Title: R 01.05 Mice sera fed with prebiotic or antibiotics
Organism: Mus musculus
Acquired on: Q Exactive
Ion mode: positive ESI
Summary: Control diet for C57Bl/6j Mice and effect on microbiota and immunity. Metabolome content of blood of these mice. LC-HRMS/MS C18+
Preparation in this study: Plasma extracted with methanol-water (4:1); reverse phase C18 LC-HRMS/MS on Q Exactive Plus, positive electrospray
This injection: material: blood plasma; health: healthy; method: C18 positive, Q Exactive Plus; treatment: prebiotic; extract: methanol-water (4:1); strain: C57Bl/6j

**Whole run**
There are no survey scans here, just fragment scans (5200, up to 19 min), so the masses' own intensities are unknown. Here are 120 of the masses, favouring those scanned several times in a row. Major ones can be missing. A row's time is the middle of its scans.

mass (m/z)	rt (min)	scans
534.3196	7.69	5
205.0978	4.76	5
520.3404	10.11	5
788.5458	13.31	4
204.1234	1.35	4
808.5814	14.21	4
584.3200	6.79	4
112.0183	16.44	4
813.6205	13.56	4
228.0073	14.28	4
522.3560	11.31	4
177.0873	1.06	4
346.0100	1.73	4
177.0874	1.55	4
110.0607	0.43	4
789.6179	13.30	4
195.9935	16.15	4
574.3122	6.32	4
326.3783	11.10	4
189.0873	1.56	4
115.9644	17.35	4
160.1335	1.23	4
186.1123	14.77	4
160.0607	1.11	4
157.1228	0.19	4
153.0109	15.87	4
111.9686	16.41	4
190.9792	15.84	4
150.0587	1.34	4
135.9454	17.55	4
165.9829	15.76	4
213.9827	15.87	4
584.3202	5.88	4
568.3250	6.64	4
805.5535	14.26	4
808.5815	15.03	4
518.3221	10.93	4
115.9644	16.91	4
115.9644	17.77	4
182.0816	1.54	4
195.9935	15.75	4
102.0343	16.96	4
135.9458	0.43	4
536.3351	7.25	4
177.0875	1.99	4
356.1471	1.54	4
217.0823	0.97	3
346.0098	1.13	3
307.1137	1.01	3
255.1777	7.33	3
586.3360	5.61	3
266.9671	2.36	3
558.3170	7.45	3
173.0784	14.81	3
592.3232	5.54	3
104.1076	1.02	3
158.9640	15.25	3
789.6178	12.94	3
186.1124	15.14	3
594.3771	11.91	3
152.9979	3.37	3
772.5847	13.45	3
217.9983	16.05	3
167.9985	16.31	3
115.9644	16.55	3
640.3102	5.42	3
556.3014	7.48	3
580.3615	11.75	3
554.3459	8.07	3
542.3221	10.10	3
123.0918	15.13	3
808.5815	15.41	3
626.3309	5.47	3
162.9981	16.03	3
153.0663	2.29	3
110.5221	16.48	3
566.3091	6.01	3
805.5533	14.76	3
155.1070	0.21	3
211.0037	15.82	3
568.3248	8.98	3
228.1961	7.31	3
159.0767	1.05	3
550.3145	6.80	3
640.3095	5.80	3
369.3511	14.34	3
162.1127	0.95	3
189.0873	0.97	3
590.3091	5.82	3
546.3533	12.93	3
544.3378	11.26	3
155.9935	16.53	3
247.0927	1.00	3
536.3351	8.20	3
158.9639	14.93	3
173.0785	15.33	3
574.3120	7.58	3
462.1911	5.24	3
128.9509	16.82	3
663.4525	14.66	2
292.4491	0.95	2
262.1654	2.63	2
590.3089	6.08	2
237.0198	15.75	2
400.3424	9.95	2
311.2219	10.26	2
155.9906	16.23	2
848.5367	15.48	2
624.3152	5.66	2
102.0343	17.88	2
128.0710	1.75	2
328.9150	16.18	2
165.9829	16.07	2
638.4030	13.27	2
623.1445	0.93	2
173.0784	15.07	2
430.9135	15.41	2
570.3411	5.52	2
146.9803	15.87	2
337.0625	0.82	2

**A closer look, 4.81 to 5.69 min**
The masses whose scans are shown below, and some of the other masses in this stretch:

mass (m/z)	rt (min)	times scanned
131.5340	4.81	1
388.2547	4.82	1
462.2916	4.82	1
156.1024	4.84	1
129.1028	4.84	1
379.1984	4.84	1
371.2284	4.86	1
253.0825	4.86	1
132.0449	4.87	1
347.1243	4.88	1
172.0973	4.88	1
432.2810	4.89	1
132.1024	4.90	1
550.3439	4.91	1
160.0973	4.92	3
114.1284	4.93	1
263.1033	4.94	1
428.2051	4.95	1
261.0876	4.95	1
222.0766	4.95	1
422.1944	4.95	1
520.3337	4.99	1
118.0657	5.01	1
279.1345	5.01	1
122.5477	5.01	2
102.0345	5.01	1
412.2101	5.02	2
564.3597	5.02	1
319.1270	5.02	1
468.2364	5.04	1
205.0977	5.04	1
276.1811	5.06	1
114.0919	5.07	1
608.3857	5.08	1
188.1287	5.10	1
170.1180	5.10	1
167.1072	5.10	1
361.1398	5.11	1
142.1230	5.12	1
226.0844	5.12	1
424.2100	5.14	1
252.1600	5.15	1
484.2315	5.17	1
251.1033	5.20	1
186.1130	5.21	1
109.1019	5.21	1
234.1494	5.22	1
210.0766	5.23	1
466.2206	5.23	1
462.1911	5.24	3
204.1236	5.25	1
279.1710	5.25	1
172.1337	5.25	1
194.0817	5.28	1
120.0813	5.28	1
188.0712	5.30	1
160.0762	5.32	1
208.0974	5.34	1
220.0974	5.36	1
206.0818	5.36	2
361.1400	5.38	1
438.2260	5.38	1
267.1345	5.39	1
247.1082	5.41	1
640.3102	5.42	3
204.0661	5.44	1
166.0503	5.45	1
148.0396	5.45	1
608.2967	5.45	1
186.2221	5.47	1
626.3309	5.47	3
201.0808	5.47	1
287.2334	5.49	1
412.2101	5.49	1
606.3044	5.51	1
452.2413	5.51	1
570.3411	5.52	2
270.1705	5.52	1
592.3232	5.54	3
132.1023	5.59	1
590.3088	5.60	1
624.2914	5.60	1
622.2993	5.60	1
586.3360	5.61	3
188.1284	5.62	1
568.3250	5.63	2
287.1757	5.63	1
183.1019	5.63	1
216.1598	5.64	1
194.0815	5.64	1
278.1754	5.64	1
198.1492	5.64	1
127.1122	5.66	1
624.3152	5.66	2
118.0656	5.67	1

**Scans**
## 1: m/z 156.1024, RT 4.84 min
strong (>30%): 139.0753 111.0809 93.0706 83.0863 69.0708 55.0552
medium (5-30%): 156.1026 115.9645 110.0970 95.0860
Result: Composition C8H14NO2+; not identified further.
Annotated peaks:
  55.0552 C4H7+ (C4H7NO2 lost)
  69.0708 C5H9+ (C3H5NO2 lost)
  83.0863 C6H11+ (C2H3NO2 lost)
  93.0706 C7H9+ (CH5NO2 lost)
  95.0860 C7H11+ (CH3NO2 lost)
  110.0970 C7H12N+ (CH2O2 lost)
  111.0809 C7H11O+ (CH3NO lost)
  139.0753 C8H11O2+ (NH3 lost)
  156.1026 C8H14NO2+ (precursor)

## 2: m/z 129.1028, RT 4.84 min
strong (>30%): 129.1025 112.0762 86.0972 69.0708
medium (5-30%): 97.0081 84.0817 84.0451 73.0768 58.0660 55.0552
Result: Composition C6H13N2O+; not identified further.
Annotated peaks:
  55.0552 C4H7+ (C2H6N2O lost)
  58.0660 C3H8N+ (C3H5NO lost)
  69.0708 C5H9+ (CH4N2O lost)
  73.0768 C3H9N2+ (C3H4O lost)
  84.0451 C4H6NO+ (C2H7N lost)
  84.0817 C5H10N+ (CH3NO lost)
  86.0972 C5H12N+ (HNCO lost)
  112.0762 C6H10NO+ (NH3 lost)
  129.1025 C6H13N2O+ (precursor)

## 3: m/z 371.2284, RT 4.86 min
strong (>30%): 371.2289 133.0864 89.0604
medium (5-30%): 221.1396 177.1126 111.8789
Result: C16H34O9, seen as [M+H]+; assigned to Octaethylene glycol, OCCOCCOCCOCCOCCOCCOCCOCCO. Likely class: Organooxygen compounds.
Annotated peaks:
  89.0604 C4H9O2+ from *CCOCCO
  133.0864 C6H13O3+ from *CCOCCOCCO
  177.1126 C8H17O4+ from *CCOCCOCCOCCO
  221.1396 C10H21O5+ from *CCOCCOCCOCCOCCO
  371.2289 C16H35O9+ (precursor)
Chance of each structure for C16H34O9 [M+H]+:
  Octaethylene glycol, OCCOCCOCCOCCOCCOCCOCCOCCO, p=0.91
  none of these, p=0.09

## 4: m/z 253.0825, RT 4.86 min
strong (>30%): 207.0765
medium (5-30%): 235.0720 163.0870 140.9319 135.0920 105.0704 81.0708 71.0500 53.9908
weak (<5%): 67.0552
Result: C11H13N2O5+; most likely C11H12N2O5 as [M+H]+. No structure assigned.
Annotated peaks:
  67.0552 C5H7+ (C6H6N2O5 lost)
  71.0500 C4H7O+ (C7H6N2O4 lost)
  81.0708 C6H9+ (C5H4N2O5 lost)
  105.0704 C8H9+ (C3H4N2O5 lost)
  135.0920 C8H11N2+ (C3H2O5 lost)
  163.0870 C9H11N2O+ (C2H2O4 lost)
  207.0765 C10H11N2O3+ (CH2O2 lost)
  235.0720 C11H11N2O4+ (H2O lost)

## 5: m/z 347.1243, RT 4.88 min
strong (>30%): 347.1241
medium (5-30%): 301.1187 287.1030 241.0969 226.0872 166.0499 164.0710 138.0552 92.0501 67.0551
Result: C17H19N2O6+; most likely C17H18N2O6 as [M+H]+. No structure assigned.
Annotated peaks:
  67.0551 C5H7+
  92.0501 C6H6N+
  138.0552 C7H8NO2+
  164.0710 C9H10NO2+ (C8H9NO4 lost)
  166.0499 C8H8NO3+ (C9H11NO3 lost)
  226.0872 C14H12NO2+ (C3H7NO4 lost)
  241.0969 C11H15NO5+•
  287.1030 C15H15N2O4+ (C2H4O2 lost)
  301.1187 C16H17N2O4+ (CH2O2 lost)
  347.1241 C17H19N2O6+ (precursor)

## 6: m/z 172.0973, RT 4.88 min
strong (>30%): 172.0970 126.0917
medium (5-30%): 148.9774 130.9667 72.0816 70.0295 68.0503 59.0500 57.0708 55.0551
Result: Composition C8H14NO3+; not identified further.
Annotated peaks:
  55.0551 C4H7+ (C4H7NO3 lost)
  57.0708 C4H9+ (C4H5NO3 lost)
  59.0500 C3H7O+ (C5H7NO2 lost)
  68.0503 C4H6N+ (C4H8O3 lost)
  70.0295 C3H4NO+ (C5H10O2 lost)
  72.0816 C4H10N+ (C4H4O3 lost)
  126.0917 C7H12NO+ (CH2O2 lost)
  172.0970 C8H14NO3+ (precursor)

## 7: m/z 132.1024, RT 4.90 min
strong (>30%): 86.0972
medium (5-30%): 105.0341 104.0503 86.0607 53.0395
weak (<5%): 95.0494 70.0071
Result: C6H14NO2+; most likely C6H13NO2 as [M+H]+. No structure assigned. Likely class: Carboxylic acids and derivatives.
Annotated peaks:
  53.0395 C4H5+
  86.0607 C4H8NO+ (C2H6O lost)
  86.0972 C5H12N+ (CH2O2 lost)
Chance of each structure for C6H13NO2 [M+H]+:
  Leucine, CC(C)CC(N)C(=O)O, p=0.09
  Isoleucine, CCC(C)C(N)C(=O)O, p=0.05
  Norleucine, CCCCC(N)C(=O)O, p=0.04
  none of these, p=0.82

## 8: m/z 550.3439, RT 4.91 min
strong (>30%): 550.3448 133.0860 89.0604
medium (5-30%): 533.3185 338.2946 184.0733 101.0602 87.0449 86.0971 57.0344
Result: Ion formula probably C23H52NO13+.
Annotated peaks:
  57.0344 C3H5O+
  87.0449 C4H7O2+
  89.0604 C4H9O2+
  101.0602 C5H9O2+
  133.0860 C6H13O3+
  533.3185 C23H49O13+ (NH3 lost)
  550.3448 C23H52NO13+ (precursor)
Chance of each structure for C23H48O13 [M+NH4]+:
  OCCOCCOCCOCCOCCOCC(O)COCCOCCOCCOCCOCCO (in silico), p=0.05
  OCCOCCOCCOCCOCCOCCOCCOCCOCCOCCOCC(O)CO (in silico), p=0.04
  OCCOCCOCCOCCOCCOCCOCC(O)COCCOCCOCCOCCO (in silico), p=0.03
  none of these, p=0.88

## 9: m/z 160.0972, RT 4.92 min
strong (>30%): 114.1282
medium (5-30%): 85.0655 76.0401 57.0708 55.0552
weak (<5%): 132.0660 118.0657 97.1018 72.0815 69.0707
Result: C7H14NO3+; most likely C7H13NO3 as [M+H]+. No structure assigned. Some main peaks are unassigned, so the spectrum may be mixed.

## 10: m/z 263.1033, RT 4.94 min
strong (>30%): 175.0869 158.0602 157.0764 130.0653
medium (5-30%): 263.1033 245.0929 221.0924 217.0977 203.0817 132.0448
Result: C13H15N2O4+; most likely C13H14N2O4 as [M+H]+. No structure assigned. Likely class: Indoles and derivatives.
Annotated peaks:
  130.0653 C9H8N+ (C4H7NO4 lost)
  132.0448 C8H6NO+ (C5H9NO3 lost)
  157.0764 C10H9N2+ (C3H6O4 lost)
  158.0602 C10H8NO+ (C3H7NO3 lost)
  175.0869 C10H11N2O+ (C3H4O3 lost)
  203.0817 C11H11N2O2+ (C2H4O2 lost)
  217.0977 C12H13N2O2+ (CH2O2 lost)
  221.0924 C11H13N2O3+ (C2H2O lost)
  245.0929 C13H13N2O3+ (H2O lost)
  263.1033 C13H15N2O4+ (precursor)
Chance of each structure for C13H14N2O4 [M+H]+:
  CC(=O)N1C(C(=O)O)CC2(O)c3ccccc3NC12, p=0.40
  2-acetamido-3-(2-oxo-1,3-dihydroindol-3-yl)propanoic acid, CC(=O)NC(CC1C(=O)Nc2ccccc21)C(=O)O, p=0.16
  none of these, p=0.44

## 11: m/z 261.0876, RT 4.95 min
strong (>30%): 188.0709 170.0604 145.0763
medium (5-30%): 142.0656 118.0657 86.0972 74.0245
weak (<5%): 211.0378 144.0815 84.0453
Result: Likely O=C(O)C1Cc2c([nH]c3ccccc23)C(C(=O)O)N1 (C13H12N2O4, [M+H]+).
Annotated peaks:
  74.0245 C2H4NO2+ (C11H9NO2 lost)
  118.0657 C8H8N+ (C5H5NO4 lost)
  142.0656 C10H8N+ (C3H5NO4 lost)
  145.0763 C9H9N2+ (C4H4O4 lost)
  170.0604 C11H8NO+ (C2H5NO3 lost)
  188.0709 C11H10NO2+ (C2H3NO2 lost)
Chance of each structure for C13H12N2O4 [M+H]+:
  O=C(O)C1Cc2c([nH]c3ccccc23)C(C(=O)O)N1, p=0.73
  none of these, p=0.27

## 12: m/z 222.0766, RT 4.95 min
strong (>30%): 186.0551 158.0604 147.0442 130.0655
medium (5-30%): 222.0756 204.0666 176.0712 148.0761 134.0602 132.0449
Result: C11H12NO4+; most likely C11H11NO4 as [M+H]+. No structure assigned.
Annotated peaks:
  130.0655 C9H8N+ (C2H4O4 lost)
  132.0449 C8H6NO+ (C3H6O3 lost)
  134.0602 C8H8NO+ (C3H4O3 lost)
  147.0442 C9H7O2+ (C2H5NO2 lost)
  148.0761 C9H10NO+ (C2H2O3 lost)
  158.0604 C10H8NO+ (CH2O2 + H2O lost)
  176.0712 C10H10NO2+ (CH2O2 lost)
  186.0551 C11H8NO2+ (2 H2O lost)
  204.0666 C11H10NO3+ (H2O lost)
  222.0756 C11H12NO4+ (precursor)

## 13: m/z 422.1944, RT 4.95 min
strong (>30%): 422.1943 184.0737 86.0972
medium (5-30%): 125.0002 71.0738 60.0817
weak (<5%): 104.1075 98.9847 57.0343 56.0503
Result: Formula candidates: C18H33NO8P+, score 0.77; C23H29NNaO5+, score 0.19. Top candidate: [M+H]+ of C18H32NO8P. Assuming C18H33NO8P+: assigned ions: 184.0737 C5H15NO4P+, 125.0002 C2H6O4P+, 86.0972 C5H12N+, 60.0817 C3H10N+.

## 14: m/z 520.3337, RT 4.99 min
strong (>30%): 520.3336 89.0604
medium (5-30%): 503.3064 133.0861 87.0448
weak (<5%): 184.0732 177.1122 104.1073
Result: Formula C22H46O12, ion [M+NH4]+. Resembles undecaethylene glycol (OCCOCCOCCOCCOCCOCCOCCOCCOCCOCCOCCO) but not peak for peak; possibly an isomer. (Organic oxygen compounds / Organooxygen compounds).
Annotated peaks:
  87.0448 C4H7O2+
  89.0604 C4H9O2+
  133.0861 C6H13O3+
  177.1122 C8H17O4+
  503.3064 C22H47O12+ (NH3 lost)
  520.3336 C22H50NO12+ (precursor)

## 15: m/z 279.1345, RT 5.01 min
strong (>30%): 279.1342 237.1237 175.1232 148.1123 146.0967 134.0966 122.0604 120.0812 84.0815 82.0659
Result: Ion formula probably C14H19N2O4+.
Annotated peaks:
  82.0659 C5H8N+ (C9H11NO4 lost)
  84.0815 C5H10N+ (C9H9NO4 lost)
  120.0812 C8H10N+ (C6H9NO4 lost)
  122.0604 C7H8NO+ (C7H11NO3 lost)
  134.0966 C9H12N+ (C5H7NO4 lost)
  146.0967 C10H12N+ (C4H7NO4 lost)
  148.1123 C10H14N+ (C4H5NO4 lost)
  175.1232 C11H15N2+ (C3H4O4 lost)
  237.1237 C12H17N2O3+ (C2H2O lost)
  279.1342 C14H19N2O4+ (precursor)

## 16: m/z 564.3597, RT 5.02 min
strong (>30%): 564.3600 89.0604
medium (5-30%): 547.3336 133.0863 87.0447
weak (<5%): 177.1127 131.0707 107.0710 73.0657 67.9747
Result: Level 3: C24H50O13 | [M+NH4]+ | dodecaethylene glycol or isomer | OCCOCCOCCOCCOCCOCCOCCOCCOCCOCCOCCOCCO.
Annotated peaks:
  73.0657 C4H9O+
  87.0447 C4H7O2+
  89.0604 C4H9O2+
  131.0707 C6H11O3+
  133.0863 C6H13O3+
  177.1127 C8H17O4+
  547.3336 C24H51O13+ (NH3 lost)
  564.3600 C24H54NO13+ (precursor)

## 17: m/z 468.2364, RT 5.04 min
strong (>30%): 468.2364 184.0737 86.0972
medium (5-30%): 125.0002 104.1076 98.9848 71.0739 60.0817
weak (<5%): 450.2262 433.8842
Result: Tentatively the lipid LPC 12:2;O2 (C20H38NO9P, [M+H]+).
Annotated peaks:
  60.0817 C3H10N+
  86.0972 C5H12N+
  98.9848 H4O4P+
  104.1076 C5H14NO+
  125.0002 C2H6O4P+
  184.0737 C5H15NO4P+
  468.2364 C20H39NO9P+ (precursor)

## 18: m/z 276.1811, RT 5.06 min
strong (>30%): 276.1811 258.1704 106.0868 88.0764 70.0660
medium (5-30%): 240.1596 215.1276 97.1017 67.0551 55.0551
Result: C13H26NO5+; most likely C13H25NO5 as [M+H]+. No structure assigned.
Annotated peaks:
  55.0551 C4H7+
  67.0551 C5H7+
  70.0660 C4H8N+
  88.0764 C4H10NO+ (C9H16O4 lost)
  97.1017 C7H13+ (C6H13NO5 lost)
  106.0868 C4H12NO2+ (C9H14O3 lost)
  240.1596 C13H22NO3+ (2 H2O lost)
  258.1704 C13H24NO4+ (H2O lost)
  276.1811 C13H26NO5+ (precursor)
Chance of each structure for C13H25NO5 [M+H]+:
  O=C(O)CCCCCCCC(=O)OCCNCCO (in silico), p=0.19
  O=C(O)CCCCCCCC(=O)N(CCO)CCO (in silico), p=0.05
  none of these, p=0.76

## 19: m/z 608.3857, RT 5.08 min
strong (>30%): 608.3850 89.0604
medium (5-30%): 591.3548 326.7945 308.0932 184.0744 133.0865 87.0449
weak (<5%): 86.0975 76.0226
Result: C26H54O14, seen as [M+NH4]+; assigned to HO-PEG13-OH, OCCOCCOCCOCCOCCOCCOCCOCCOCCOCCOCCOCCOCCO.
Annotated peaks:
  87.0449 C4H7O2+
  89.0604 C4H9O2+ from *CCOCCO
  133.0865 C6H13O3+ from *CCOCCOCCO
  608.3850 C26H58NO14+ (precursor)
Chance of each structure for C26H54O14 [M+NH4]+:
  HO-PEG13-OH, OCCOCCOCCOCCOCCOCCOCCOCCOCCOCCOCCOCCOCCO, p=0.92
  none of these, p=0.08

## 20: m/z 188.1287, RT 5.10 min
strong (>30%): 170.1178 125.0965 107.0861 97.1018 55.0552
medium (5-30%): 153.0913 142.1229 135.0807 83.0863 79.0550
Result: Tentatively 9-amino-9-oxononanoic acid, NC(=O)CCCCCCCC(=O)O (C9H17NO3, [M+H]+). Likely class: Fatty Acyls.
Annotated peaks:
  55.0552 C4H7+ (C5H11NO3 lost)
  79.0550 C6H7+
  83.0863 C6H11+ (C3H7NO3 lost)
  97.1018 C7H13+ (C2H5NO3 lost)
  107.0861 C8H11+
  125.0965 C8H13O+ (CH5NO2 lost)
  135.0807 C9H11O+ (2 H2O + NH3 lost)
  142.1229 C8H16NO+ (CH2O2 lost)
  153.0913 C9H13O2+ (H2O + NH3 lost)
  170.1178 C9H16NO2+ (H2O lost)
Chance of each structure for C9H17NO3 [M+H]+:
  9-amino-9-oxononanoic acid, NC(=O)CCCCCCCC(=O)O, p=0.52
  8-amino-7-oxononanoic acid, CC(N)C(=O)CCCCCC(=O)O, p=0.07
  8-amino-2-methyl-8-oxooctanoic acid, CC(CCCCCC(N)=O)C(=O)O, p=0.05
  none of these, p=0.36

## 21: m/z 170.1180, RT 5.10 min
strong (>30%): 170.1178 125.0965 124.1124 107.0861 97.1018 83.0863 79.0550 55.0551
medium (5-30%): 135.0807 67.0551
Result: Comes out with scan 20, and the two masses fit one molecule, C9H17NO3, as [M+H]+ there and [M+H-H2O]+ here. So this ion is probably C9H16NO2+.
Annotated peaks:
  55.0551 C4H7+ (C5H9NO2 lost)
  67.0551 C5H7+ (C4H9NO2 lost)
  79.0550 C6H7+ (C3H9NO2 lost)
  83.0863 C6H11+ (C3H5NO2 lost)
  97.1018 C7H13+ (C2H3NO2 lost)
  107.0861 C8H11+ (CH5NO2 lost)
  124.1124 C8H14N+ (CH2O2 lost)
  125.0965 C8H13O+ (CH3NO lost)
  135.0807 C9H11O+ (H2O + NH3 lost)
  170.1178 C9H16NO2+ (precursor)

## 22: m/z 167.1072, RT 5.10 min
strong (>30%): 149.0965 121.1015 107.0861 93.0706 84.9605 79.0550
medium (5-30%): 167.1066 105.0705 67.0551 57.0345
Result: Composition C10H15O2+; not identified further.
Annotated peaks:
  57.0345 C3H5O+ (C7H10O lost)
  67.0551 C5H7+ (C5H8O2 lost)
  79.0550 C6H7+ (C4H8O2 lost)
  93.0706 C7H9+ (C3H6O2 lost)
  105.0705 C8H9+ (C2H6O2 lost)
  107.0861 C8H11+ (C2H4O2 lost)
  121.1015 C9H13+ (CH2O2 lost)
  149.0965 C10H13O+ (H2O lost)
  167.1066 C10H15O2+ (precursor)

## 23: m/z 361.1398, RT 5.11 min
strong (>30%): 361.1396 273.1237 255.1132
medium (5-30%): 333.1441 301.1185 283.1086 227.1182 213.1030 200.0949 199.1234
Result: C18H21N2O6+; most likely C18H20N2O6 as [M+H]+. No structure assigned.
Annotated peaks:
  199.1234 C13H15N2+ (C5H6O6 lost)
  200.0949 C12H12N2O+•
  213.1030 C13H13N2O+ (C5H8O5 lost)
  227.1182 C14H15N2O+ (C4H6O5 lost)
  255.1132 C15H15N2O2+ (C3H6O4 lost)
  273.1237 C15H17N2O3+ (C3H4O3 lost)
  283.1086 C16H15N2O3+ (C2H6O3 lost)
  301.1185 C16H17N2O4+ (C2H4O2 lost)
  361.1396 C18H21N2O6+ (precursor)
Chance of each structure for C18H20N2O6 [M+H]+:
  CC1=C(CCC(=O)O)C(=Cc2[nH]c(C=O)c(C)c2CCC(=O)O)NC1=O (in silico), p=0.09
  Cc1c(-c2[nH]c(C=O)c(CCC(=O)O)c2C)[nH]c(C=O)c1CCC(=O)O (in silico), p=0.03
  Cc1c(C=O)[nH]c(-c2[nH]c(C=O)c(C)c2CCC(=O)O)c1CCC(=O)O (in silico), p=0.03
  none of these, p=0.85

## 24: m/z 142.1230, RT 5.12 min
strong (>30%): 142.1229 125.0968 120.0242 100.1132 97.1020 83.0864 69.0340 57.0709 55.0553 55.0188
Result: Composition C8H16NO+; not identified further. Possibly formed in the source.
Annotated peaks:
  55.0188 C3H3O+ (C5H13N lost)
  55.0553 C4H7+ (C4H9NO lost)
  57.0709 C4H9+ (C4H7NO lost)
  69.0340 C4H5O+ (C4H11N lost)
  83.0864 C6H11+ (C2H5NO lost)
  97.1020 C7H13+ (CH3NO lost)
  100.1132 C6H14N+ (C2H2O lost)
  125.0968 C8H13O+ (NH3 lost)
  142.1229 C8H16NO+ (precursor)

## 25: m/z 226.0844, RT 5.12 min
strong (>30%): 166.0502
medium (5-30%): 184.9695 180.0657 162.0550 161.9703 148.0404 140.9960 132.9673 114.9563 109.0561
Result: Comes out with scan 20, and the two masses fit one molecule, C9H17NO3, as [M+H]+ there and [M+K]+ here. So this ion is probably C9H17KNO3+.

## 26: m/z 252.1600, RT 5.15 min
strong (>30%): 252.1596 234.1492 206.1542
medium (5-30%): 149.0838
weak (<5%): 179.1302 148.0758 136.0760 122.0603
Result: C14H22NO3+; most likely C14H21NO3 as [M+H]+. No structure assigned.
Annotated peaks:
  149.0838 C9H11NO+•
  206.1542 C13H20NO+ (CH2O2 lost)
  234.1492 C14H20NO2+ (H2O lost)
  252.1596 C14H22NO3+ (precursor)
Chance of each structure for C14H21NO3 [M+H]+:
  CC(C)CC(NCCc1ccc(O)cc1)C(=O)O, p=0.10
  8-(5-hydroxy-6-methyl-2-pyridinyl)octanoic acid, Cc1nc(CCCCCCCC(=O)O)ccc1O, p=0.06
  2-[(2-hydroxy-2-phenylethyl)amino]-4-methylpentanoic acid, CC(C)CC(NCC(O)c1ccccc1)C(=O)O, p=0.05
  none of these, p=0.79

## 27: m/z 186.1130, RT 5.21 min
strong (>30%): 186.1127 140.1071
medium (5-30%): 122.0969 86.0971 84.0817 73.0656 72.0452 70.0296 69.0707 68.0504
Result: C9H16NO3+; most likely C9H15NO3 as [M+H]+. No structure assigned. Likely class: Carboxylic acids and derivatives.
Annotated peaks:
  68.0504 C4H6N+ (C5H10O3 lost)
  69.0707 C5H9+ (C4H7NO3 lost)
  70.0296 C3H4NO+ (C6H12O2 lost)
  72.0452 C3H6NO+ (C6H10O2 lost)
  73.0656 C4H9O+ (C5H7NO2 lost)
  84.0817 C5H10N+ (C4H6O3 lost)
  86.0971 C5H12N+ (C4H4O3 lost)
  122.0969 C8H12N+ (CH2O2 + H2O lost)
  140.1071 C8H14NO+ (CH2O2 lost)
  186.1127 C9H16NO3+ (precursor)

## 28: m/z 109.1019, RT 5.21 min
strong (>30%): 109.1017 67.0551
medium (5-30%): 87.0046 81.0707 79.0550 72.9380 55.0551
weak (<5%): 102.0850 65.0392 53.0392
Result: Composition C8H13+; not identified further.
Annotated peaks:
  55.0551 C4H7+ (C4H6 lost)
  67.0551 C5H7+ (C3H6 lost)
  79.0550 C6H7+ (C2H6 lost)
  81.0707 C6H9+ (C2H4 lost)
  109.1017 C8H13+ (precursor)

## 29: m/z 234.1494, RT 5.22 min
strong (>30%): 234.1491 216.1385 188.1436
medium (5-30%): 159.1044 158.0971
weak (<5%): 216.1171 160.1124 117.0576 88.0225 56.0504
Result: Composition C14H20NO2+; not identified further.
Annotated peaks:
  158.0971 C11H12N+ (C3H8O2 lost)
  159.1044 C11H13N+•
  188.1436 C13H18N+ (CH2O2 lost)
  216.1385 C14H18NO+ (H2O lost)
  234.1491 C14H20NO2+ (precursor)

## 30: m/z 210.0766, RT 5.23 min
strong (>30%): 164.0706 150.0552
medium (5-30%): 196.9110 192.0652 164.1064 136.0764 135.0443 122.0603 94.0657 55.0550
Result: Composition C10H12NO4+; not identified further.
Annotated peaks:
  55.0550 C4H7+ (C6H5NO4 lost)
  94.0657 C6H8N+ (C4H4O4 lost)
  122.0603 C7H8NO+ (C3H4O3 lost)
  135.0443 C8H7O2+ (C2H5NO2 lost)
  136.0764 C8H10NO+ (C2H2O3 lost)
  150.0552 C8H8NO2+ (C2H4O2 lost)
  164.0706 C9H10NO2+ (CH2O2 lost)

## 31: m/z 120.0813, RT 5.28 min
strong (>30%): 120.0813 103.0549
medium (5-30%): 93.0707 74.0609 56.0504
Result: Composition C8H10N+; not identified further.
Annotated peaks:
  56.0504 C3H6N+ (C5H4 lost)
  93.0707 C7H9+ (HCN lost)
  103.0549 C8H7+ (NH3 lost)
  120.0813 C8H10N+ (precursor)

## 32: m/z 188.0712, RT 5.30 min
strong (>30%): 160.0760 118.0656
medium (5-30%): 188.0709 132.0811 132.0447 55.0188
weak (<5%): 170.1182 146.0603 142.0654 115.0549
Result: Composition C11H10NO2+; not identified further. Possibly formed in the source.
Annotated peaks:
  55.0188 C3H3O+ (C8H7NO lost)
  118.0656 C8H8N+ (C3H2O2 lost)
  132.0447 C8H6NO+ (C3H4O lost)
  132.0811 C9H10N+ (C2O2 lost)
  160.0760 C10H10NO+ (CO lost)
  188.0709 C11H10NO2+ (precursor)

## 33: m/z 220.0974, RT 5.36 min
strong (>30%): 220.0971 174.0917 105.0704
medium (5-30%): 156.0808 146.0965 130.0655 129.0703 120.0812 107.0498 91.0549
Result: Composition C12H14NO3+; not identified further. Likely class: Carboxylic acids and derivatives.
Annotated peaks:
  91.0549 C7H7+ (C5H7NO3 lost)
  105.0704 C8H9+ (C4H5NO3 lost)
  107.0498 C7H7O+ (C5H7NO2 lost)
  120.0812 C8H10N+ (C4H4O3 lost)
  129.0703 C10H9+ (C2H5NO3 lost)
  130.0655 C9H8N+ (C3H6O3 lost)
  146.0965 C10H12N+ (C2H2O3 lost)
  156.0808 C11H10N+ (CH2O2 + H2O lost)
  174.0917 C11H12NO+ (CH2O2 lost)
  220.0971 C12H14NO3+ (precursor)

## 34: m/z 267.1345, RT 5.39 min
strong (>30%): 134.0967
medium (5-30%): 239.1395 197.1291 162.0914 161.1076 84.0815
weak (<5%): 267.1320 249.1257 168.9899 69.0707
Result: C13H19N2O4+; most likely C13H18N2O4 as [M+H]+. No structure assigned. Likely class: Carboxylic acids and derivatives.
Annotated peaks:
  69.0707 C5H9+ (C8H10N2O4 lost)
  84.0815 C5H10N+ (C8H9NO4 lost)
  134.0967 C9H12N+ (C4H7NO4 lost)
  161.1076 C10H13N2+ (C3H6O4 lost)
  162.0914 C10H12NO+ (C3H7NO3 lost)
  197.1291 C10H17N2O2+ (C3H2O2 lost)
  239.1395 C12H19N2O3+ (CO lost)
  249.1257 C13H17N2O3+ (H2O lost)
Chance of each structure for C13H18N2O4 [M+H]+:
  CC(=O)NC(CCCCn1cccc1C=O)C(=O)O (in silico), p=0.19
  none of these, p=0.81

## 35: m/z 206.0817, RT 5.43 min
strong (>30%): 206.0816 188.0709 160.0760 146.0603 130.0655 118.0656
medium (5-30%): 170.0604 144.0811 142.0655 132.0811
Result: C11H11NO3, seen as [M+H]+. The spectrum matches Indolelactic acid, c12ccccc1c(CC(O)C(=O)O)c[nH]2 (MSI level 2).
Annotated peaks:
  118.0656 C8H8N+ from *c1c[nH]c2ccccc12
  130.0655 C9H8N+ indolylmethyl (quinolinium)
  132.0811 C9H10N+ from *Cc1c[nH]c2ccccc12
  142.0655 C10H8N+ (CH2O2 + H2O lost)
  144.0811 C10H10N+ (CH2O3 lost)
  146.0603 C9H8NO+ (C2H4O2 lost)
  160.0760 C10H10NO+ (CH2O2 lost)
  170.0604 C11H8NO+ (2 H2O lost)
  188.0709 C11H10NO2+ (H2O lost)
  206.0816 C11H12NO3+ (precursor)

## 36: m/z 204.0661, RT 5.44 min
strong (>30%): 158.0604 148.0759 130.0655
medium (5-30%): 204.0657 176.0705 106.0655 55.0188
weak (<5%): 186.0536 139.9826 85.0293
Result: C11H10NO3+; most likely C11H9NO3 as [M+H]+. No structure assigned.
Annotated peaks:
  55.0188 C3H3O+ (C8H7NO2 lost)
  106.0655 C7H8N+ (C4H2O3 lost)
  130.0655 C9H8N+ (C2H2O3 lost)
  148.0759 C9H10NO+ (C2O2 lost)
  158.0604 C10H8NO+ (CH2O2 lost)
  204.0657 C11H10NO3+ (precursor)
Chance of each structure for C11H9NO3 [M+H]+:
  Indole-3-pyrubate, O=C(O)C(=O)Cc1c[nH]c2ccccc12, p=0.18
  none of these, p=0.82

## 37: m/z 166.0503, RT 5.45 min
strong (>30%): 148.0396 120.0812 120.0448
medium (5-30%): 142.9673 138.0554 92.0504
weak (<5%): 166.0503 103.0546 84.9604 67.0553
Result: C8H8NO3+; most likely C8H7NO3 as [M+H]+. No structure assigned.
Annotated peaks:
  92.0504 C6H6N+ (C2H2O3 lost)
  120.0448 C7H6NO+ (CH2O2 lost)
  138.0554 C7H8NO2+ (CO lost)
  148.0396 C8H6NO2+ (H2O lost)
  166.0503 C8H8NO3+ (precursor)
Chance of each structure for C8H7NO3 [M+H]+:
  Formylanthranilic acid, O=CNc1ccccc1C(=O)O, p=0.48
  Isatinic acid, Nc1ccccc1C(=O)C(=O)O, p=0.11
  2-Hydroxy-4H-benzo[1,4]oxazin-3-one, O=C1Nc2ccccc2OC1O, p=0.09
  none of these, p=0.32

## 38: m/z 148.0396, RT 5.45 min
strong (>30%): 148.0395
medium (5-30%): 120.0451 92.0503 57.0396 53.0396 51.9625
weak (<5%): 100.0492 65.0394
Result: Comes out with scan 37, and together they fit one molecule, C8H7NO3, as [M+H]+ there and [M+H-H2O]+ here. So this ion is probably C8H6NO2+.
Annotated peaks:
  65.0394 C5H5+ (C3HNO2 lost)
  92.0503 C6H6N+ (C2O2 lost)
  120.0451 C7H6NO+ (CO lost)
  148.0395 C8H6NO2+ (precursor)

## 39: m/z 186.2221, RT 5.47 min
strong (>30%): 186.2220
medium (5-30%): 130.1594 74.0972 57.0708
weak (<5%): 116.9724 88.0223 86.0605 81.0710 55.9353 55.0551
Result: Composition C12H28N+; not identified further. Likely class: Organonitrogen compounds.
Annotated peaks:
  55.0551 C4H7+
  57.0708 C4H9+ (C8H19N lost)
  74.0972 C4H12N+ (C8H16 lost)
  130.1594 C8H20N+ (C4H8 lost)
  186.2220 C12H28N+ (precursor)

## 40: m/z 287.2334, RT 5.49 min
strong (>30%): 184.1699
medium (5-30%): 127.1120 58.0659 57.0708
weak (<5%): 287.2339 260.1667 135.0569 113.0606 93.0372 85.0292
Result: Composition C15H31N2O3+; not identified further.
Annotated peaks:
  57.0708 C4H9+
  58.0659 C3H8N+
  113.0606 C6H9O2+ (C9H22N2O lost)
  127.1120 C8H15O+ (C7H16N2O2 lost)
  184.1699 C11H22NO+ (C4H9NO2 lost)
  287.2339 C15H31N2O3+ (precursor)
Chance of each structure for C15H30N2O3 [M+H]+:
  carboxymethyl-dimethyl-[3-(octanoylamino)propyl]azanium, CCCCCCCC(=O)NCCC[N+](C)(C)CC(=O)[O-], p=0.23
  none of these, p=0.77

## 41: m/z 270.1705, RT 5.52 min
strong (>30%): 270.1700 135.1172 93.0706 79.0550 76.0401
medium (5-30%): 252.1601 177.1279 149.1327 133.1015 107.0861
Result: C14H24NO4+; most likely C14H23NO4 as [M+H]+. No structure assigned. Likely class: Carboxylic acids and derivatives.
Annotated peaks:
  76.0401 C2H6NO2+ (C12H18O2 lost)
  79.0550 C6H7+ (C8H17NO4 lost)
  93.0706 C7H9+ (C7H15NO4 lost)
  107.0861 C8H11+ (C6H13NO4 lost)
  133.1015 C10H13+ (C4H11NO4 lost)
  135.1172 C10H15+ (C4H9NO4 lost)
  149.1327 C11H17+ (C3H7NO4 lost)
  177.1279 C12H17O+ (C2H7NO3 lost)
  252.1601 C14H22NO3+ (H2O lost)
  270.1700 C14H24NO4+ (precursor)
Chance of each structure for C14H23NO4 [M+H]+:
  CCCCCC1C(=O)CCC1CC(=O)NCC(=O)O (in silico), p=0.12
  none of these, p=0.88

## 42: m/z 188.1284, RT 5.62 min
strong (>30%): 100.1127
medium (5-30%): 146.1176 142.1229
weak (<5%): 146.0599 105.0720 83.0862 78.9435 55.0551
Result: C9H18NO3+; most likely C9H17NO3 as [M+H]+. No structure assigned. Likely class: Carboxylic acids and derivatives.
Annotated peaks:
  55.0551 C4H7+ (C5H11NO3 lost)
  100.1127 C6H14N+ (C3H4O3 lost)
  142.1229 C8H16NO+ (CH2O2 lost)
  146.1176 C7H16NO2+ (C2H2O lost)
Chance of each structure for C9H17NO3 [M+H]+:
  2-acetamidoheptanoic acid, CCCCCC(NC(C)=O)C(=O)O, p=0.32
  none of these, p=0.68

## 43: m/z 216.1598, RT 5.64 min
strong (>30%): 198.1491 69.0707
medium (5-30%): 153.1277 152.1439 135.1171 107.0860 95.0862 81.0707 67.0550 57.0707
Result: C11H22NO3+; most likely C11H21NO3 as [M+H]+. No structure assigned.
Annotated peaks:
  57.0707 C4H9+ (C7H13NO3 lost)
  67.0550 C5H7+ (C6H15NO3 lost)
  69.0707 C5H9+ (C6H13NO3 lost)
  81.0707 C6H9+ (C5H13NO3 lost)
  95.0862 C7H11+ (C4H11NO3 lost)
  107.0860 C8H11+
  135.1171 C10H15+
  152.1439 C10H18N+ (CH2O2 + H2O lost)
  153.1277 C10H17O+ (CH5NO2 lost)
  198.1491 C11H20NO2+ (H2O lost)

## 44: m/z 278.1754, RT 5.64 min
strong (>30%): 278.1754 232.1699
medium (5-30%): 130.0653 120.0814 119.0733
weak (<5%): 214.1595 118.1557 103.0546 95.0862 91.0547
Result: C16H24NO3+; most likely C16H23NO3 as [M+H]+. No structure assigned. Likely class: Carboxylic acids and derivatives.
Annotated peaks:
  91.0547 C7H7+ (C9H17NO3 lost)
  95.0862 C7H11+ (C9H13NO3 lost)
  103.0546 C8H7+ (C8H17NO3 lost)
  119.0733 C8H9N+•
  120.0814 C8H10N+ (C8H14O3 lost)
  130.0653 C9H8N+ (C7H16O3 lost)
  214.1595 C15H20N+ (CH2O2 + H2O lost)
  232.1699 C15H22NO+ (CH2O2 lost)
  278.1754 C16H24NO3+ (precursor)
Chance of each structure for C16H23NO3 [M+H]+:
  CCCCCC(=O)CNC(Cc1ccccc1)C(=O)O (in silico), p=0.18
  none of these, p=0.82

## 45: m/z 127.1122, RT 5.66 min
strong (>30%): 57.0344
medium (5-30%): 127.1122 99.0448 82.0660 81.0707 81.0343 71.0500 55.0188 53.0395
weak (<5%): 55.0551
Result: C8H15O+; most likely C8H14O as [M+H]+. No structure assigned.
Annotated peaks:
  53.0395 C4H5+ (C4H10O lost)
  55.0188 C3H3O+ (C5H12 lost)
  55.0551 C4H7+ (C4H8O lost)
  57.0344 C3H5O+ (C5H10 lost)
  71.0500 C4H7O+ (C4H8 lost)
  81.0707 C6H9+ (C2H6O lost)
  127.1122 C8H15O+ (precursor)
Chance of each structure for C8H14O [M+H]+:
  octenal, CCCCCC=CC=O, p=0.46
  Oct-1-en-3-one, C=CC(=O)CCCCC, p=0.20
  5-methylhept-1-en-3-one, C=CC(=O)CC(C)CC, p=0.04
  none of these, p=0.30

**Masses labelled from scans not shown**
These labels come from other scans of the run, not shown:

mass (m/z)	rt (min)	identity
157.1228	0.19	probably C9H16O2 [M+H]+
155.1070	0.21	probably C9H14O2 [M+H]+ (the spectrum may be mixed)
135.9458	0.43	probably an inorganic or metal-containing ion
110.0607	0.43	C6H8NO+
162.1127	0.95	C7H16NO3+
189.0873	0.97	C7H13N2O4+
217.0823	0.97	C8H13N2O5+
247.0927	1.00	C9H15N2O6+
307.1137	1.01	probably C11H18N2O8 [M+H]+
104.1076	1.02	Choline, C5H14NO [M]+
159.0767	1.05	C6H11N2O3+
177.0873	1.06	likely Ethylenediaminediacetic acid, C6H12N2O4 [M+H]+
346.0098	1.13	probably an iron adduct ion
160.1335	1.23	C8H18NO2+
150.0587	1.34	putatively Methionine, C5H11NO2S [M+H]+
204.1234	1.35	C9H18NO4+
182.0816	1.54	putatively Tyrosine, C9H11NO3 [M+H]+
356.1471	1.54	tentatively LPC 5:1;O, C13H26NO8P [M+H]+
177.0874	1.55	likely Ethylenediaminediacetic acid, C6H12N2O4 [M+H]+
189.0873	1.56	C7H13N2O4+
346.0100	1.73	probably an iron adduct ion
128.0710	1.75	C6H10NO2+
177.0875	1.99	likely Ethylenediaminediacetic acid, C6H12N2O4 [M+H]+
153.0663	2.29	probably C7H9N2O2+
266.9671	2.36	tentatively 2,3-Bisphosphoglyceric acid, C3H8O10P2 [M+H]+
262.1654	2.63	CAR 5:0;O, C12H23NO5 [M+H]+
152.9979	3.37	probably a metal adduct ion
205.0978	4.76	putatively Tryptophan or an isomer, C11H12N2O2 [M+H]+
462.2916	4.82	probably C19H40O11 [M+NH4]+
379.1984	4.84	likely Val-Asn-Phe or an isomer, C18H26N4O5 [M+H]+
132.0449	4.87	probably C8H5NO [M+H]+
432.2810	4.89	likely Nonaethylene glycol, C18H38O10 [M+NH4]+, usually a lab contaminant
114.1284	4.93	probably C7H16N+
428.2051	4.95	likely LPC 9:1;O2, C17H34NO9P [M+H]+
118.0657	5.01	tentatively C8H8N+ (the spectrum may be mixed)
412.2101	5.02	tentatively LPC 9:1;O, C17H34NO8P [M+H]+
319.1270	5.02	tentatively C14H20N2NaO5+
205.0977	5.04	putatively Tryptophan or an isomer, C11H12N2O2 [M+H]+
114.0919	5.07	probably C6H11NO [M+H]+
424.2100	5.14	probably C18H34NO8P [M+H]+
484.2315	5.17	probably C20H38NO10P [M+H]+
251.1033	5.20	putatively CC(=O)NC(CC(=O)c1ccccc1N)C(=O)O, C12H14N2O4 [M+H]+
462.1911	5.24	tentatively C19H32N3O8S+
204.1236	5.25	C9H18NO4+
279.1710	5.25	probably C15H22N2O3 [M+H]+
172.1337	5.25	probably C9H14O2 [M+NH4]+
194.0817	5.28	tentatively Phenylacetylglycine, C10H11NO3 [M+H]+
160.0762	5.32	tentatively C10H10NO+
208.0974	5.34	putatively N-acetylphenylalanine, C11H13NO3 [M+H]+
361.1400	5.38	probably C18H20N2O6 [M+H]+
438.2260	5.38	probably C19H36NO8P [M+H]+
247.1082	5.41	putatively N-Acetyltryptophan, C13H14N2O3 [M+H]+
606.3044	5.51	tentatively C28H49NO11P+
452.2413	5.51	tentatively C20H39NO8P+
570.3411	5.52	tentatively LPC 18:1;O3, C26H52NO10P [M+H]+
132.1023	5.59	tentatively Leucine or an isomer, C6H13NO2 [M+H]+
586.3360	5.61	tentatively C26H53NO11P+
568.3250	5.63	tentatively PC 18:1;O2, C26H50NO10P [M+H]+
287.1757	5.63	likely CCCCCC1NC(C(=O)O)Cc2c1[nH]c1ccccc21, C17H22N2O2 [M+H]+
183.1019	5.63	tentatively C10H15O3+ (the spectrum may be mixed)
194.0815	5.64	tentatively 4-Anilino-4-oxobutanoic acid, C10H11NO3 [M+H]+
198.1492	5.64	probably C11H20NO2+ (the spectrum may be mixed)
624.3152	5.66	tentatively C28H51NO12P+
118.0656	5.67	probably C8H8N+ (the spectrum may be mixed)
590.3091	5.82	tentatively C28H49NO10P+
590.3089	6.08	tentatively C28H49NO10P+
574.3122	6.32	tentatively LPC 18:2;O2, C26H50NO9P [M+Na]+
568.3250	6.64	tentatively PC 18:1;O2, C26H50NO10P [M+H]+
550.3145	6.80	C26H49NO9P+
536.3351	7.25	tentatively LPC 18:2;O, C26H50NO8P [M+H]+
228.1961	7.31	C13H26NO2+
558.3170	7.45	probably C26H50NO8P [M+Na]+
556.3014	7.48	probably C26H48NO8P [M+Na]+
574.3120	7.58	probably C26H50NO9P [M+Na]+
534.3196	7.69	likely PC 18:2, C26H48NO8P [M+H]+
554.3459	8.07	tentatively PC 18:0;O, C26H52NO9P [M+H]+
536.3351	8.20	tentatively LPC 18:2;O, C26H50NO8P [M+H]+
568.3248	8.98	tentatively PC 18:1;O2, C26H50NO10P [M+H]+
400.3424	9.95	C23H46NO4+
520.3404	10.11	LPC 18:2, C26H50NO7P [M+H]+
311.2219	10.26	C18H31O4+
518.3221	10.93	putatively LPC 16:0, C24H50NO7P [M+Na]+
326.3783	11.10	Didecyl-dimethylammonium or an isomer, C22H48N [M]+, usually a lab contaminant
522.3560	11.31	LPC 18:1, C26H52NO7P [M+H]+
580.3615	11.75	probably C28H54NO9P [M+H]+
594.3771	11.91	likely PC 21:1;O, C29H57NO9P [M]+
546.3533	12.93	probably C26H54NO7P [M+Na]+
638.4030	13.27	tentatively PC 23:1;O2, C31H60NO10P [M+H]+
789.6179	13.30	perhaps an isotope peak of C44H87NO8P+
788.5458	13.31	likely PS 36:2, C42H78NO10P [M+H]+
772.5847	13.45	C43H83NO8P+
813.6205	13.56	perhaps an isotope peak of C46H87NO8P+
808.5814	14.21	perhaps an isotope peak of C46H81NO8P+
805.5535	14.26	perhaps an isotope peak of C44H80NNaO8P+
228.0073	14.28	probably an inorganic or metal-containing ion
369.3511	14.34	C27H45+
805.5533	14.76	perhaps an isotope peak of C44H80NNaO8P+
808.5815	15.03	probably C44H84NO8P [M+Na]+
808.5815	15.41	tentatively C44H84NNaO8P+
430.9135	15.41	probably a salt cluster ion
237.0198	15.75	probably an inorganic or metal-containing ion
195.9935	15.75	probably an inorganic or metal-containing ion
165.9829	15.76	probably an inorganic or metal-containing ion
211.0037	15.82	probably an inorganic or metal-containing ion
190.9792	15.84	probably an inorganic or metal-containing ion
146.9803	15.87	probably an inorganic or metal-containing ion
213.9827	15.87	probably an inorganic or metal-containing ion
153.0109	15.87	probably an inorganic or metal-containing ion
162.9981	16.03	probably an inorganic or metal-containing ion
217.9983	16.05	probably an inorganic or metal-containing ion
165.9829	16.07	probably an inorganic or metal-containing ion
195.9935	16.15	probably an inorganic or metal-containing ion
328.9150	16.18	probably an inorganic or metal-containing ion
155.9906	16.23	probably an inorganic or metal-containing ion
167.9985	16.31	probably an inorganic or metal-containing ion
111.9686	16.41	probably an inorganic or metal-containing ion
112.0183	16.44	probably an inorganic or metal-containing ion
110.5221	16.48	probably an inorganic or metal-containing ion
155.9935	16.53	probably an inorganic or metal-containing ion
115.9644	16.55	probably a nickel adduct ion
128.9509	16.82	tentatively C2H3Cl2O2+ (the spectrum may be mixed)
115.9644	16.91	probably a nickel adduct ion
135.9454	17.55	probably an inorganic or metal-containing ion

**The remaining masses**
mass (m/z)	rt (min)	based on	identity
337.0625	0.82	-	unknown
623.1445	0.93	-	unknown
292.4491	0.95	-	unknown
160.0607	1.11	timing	probably [M+H-NH3]+ of the molecule that gives 177.0873 (likely Ethylenediaminediacetic acid)
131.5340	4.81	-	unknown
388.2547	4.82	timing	probably [M+NH4]+ of the molecule that gives 371.2284 (Octaethylene glycol), usually a lab contaminant
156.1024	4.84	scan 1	C8H14NO2+
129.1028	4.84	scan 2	C6H13N2O+
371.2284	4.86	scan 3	Octaethylene glycol, C16H34O9 [M+H]+, usually a lab contaminant
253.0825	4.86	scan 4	probably C11H12N2O5 [M+H]+
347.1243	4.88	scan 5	probably C17H18N2O6 [M+H]+
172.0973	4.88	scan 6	C8H14NO3+
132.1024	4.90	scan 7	probably C6H13NO2 [M+H]+
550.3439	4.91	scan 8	tentatively C23H52NO13+
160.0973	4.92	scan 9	probably C7H13NO3 [M+H]+ (the spectrum may be mixed)
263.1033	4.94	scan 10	probably C13H14N2O4 [M+H]+
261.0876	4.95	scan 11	likely O=C(O)C1Cc2c([nH]c3ccccc23)C(C(=O)O)N1, C13H12N2O4 [M+H]+
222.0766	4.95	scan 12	probably C11H11NO4 [M+H]+
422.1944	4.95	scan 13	unknown
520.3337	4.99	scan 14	tentatively undecaethylene glycol or an isomer, C22H46O12 [M+NH4]+, usually a lab contaminant
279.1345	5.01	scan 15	tentatively C14H19N2O4+
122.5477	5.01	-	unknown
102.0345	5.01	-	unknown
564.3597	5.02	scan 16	tentatively dodecaethylene glycol or an isomer, C24H50O13 [M+NH4]+, usually a lab contaminant
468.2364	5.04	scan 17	tentatively LPC 12:2;O2, C20H38NO9P [M+H]+
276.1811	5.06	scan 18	probably C13H25NO5 [M+H]+
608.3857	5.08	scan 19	HO-PEG13-OH, C26H54O14 [M+NH4]+, usually a lab contaminant
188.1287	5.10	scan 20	tentatively 9-amino-9-oxononanoic acid, C9H17NO3 [M+H]+
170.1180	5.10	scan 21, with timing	probably [M+H-H2O]+ of the molecule that gives 188.1287 (tentatively 9-amino-9-oxononanoic acid)
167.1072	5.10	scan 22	C10H15O2+
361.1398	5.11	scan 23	probably C18H20N2O6 [M+H]+
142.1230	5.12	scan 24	C8H16NO+
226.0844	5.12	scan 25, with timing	probably [M+K]+ of the molecule that gives 188.1287 (tentatively 9-amino-9-oxononanoic acid)
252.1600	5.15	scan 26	probably C14H21NO3 [M+H]+
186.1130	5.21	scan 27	probably C9H15NO3 [M+H]+
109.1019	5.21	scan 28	C8H13+
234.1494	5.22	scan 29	C14H20NO2+
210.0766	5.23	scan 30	C10H12NO4+
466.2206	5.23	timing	probably [M+H-H2O]+ of the molecule that gives 484.2315 (C20H38NO10P)
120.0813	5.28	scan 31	C8H10N+
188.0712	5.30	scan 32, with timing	probably [M+H-H2O]+ of the molecule that gives 206.0818 (putatively Indolelactic acid)
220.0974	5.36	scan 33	C12H14NO3+
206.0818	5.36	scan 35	putatively Indolelactic acid, C11H11NO3 [M+H]+
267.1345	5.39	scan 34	probably C13H18N2O4 [M+H]+
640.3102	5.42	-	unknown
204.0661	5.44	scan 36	probably C11H9NO3 [M+H]+
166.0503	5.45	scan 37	probably C8H7NO3 [M+H]+
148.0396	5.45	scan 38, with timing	probably [M+H-H2O]+ of the molecule that gives 166.0503 (C8H7NO3)
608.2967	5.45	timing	probably [M+K]+ of the molecule that gives 570.3411 (tentatively LPC 18:1;O3)
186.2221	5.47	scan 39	C12H28N+
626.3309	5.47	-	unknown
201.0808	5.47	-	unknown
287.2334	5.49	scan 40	C15H31N2O3+
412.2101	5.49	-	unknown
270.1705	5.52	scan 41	probably C14H23NO4 [M+H]+
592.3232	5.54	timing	probably [M+Na]+ of the molecule that gives 570.3411 (tentatively LPC 18:1;O3)
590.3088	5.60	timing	probably [M+Na]+ of the molecule that gives 568.3250 (tentatively PC 18:1;O2)
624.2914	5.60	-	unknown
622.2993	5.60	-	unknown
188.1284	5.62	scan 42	probably C9H17NO3 [M+H]+
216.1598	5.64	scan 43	probably C11H21NO3 [M+H]+
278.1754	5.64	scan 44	probably C16H23NO3 [M+H]+
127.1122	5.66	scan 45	probably C8H14O [M+H]+
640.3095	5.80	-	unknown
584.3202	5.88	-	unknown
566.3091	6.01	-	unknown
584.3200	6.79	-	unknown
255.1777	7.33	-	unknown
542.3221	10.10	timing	probably [M+Na]+ of the molecule that gives 520.3404 (LPC 18:2)
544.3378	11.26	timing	probably [M+Na]+ of the molecule that gives 522.3560 (LPC 18:1)
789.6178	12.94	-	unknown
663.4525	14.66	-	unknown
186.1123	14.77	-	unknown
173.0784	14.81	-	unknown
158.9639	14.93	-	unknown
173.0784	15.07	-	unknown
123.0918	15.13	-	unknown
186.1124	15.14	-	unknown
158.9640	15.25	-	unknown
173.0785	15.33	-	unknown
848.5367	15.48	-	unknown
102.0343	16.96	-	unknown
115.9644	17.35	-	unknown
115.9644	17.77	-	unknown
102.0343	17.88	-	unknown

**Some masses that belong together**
- At 1.06 min, 2 masses probably come from one molecule, likely Ethylenediaminediacetic acid (C6H12N2O4): 177.0873 [M+H]+ and 160.0607 [M+H-NH3]+.
- At 4.86 min, 2 masses probably come from one molecule, Octaethylene glycol (C16H34O9), usually a lab contaminant: 371.2284 [M+H]+ and 388.2547 [M+NH4]+.
- At 5.10 min, 3 masses probably come from one molecule, tentatively 9-amino-9-oxononanoic acid (C9H17NO3): 188.1287 [M+H]+, 226.0844 [M+K]+ and 170.1180 [M+H-H2O]+.
- At 5.17 min, 2 masses probably come from one molecule, C20H38NO10P: 484.2315 [M+H]+ and 466.2206 [M+H-H2O]+.
- At 5.36 min, 2 masses probably come from one molecule, putatively Indolelactic acid (C11H11NO3): 206.0818 [M+H]+ and 188.0712 [M+H-H2O]+.
- At 5.45 min, 2 masses probably come from one molecule, C8H7NO3: 166.0503 [M+H]+ and 148.0396 [M+H-H2O]+.
- At 5.52 min, 3 masses probably come from one molecule, tentatively LPC 18:1;O3 (C26H52NO10P): 570.3411 [M+H]+, 592.3232 [M+Na]+ and 608.2967 [M+K]+.
- At 5.63 min, 2 masses probably come from one molecule, tentatively PC 18:1;O2 (C26H50NO10P): 568.3250 [M+H]+ and 590.3088 [M+Na]+.
- At 10.11 min, 2 masses probably come from one molecule, LPC 18:2 (C26H50NO7P): 520.3404 [M+H]+ and 542.3221 [M+Na]+.
- At 11.31 min, 2 masses probably come from one molecule, LPC 18:1 (C26H52NO7P): 522.3560 [M+H]+ and 544.3378 [M+Na]+.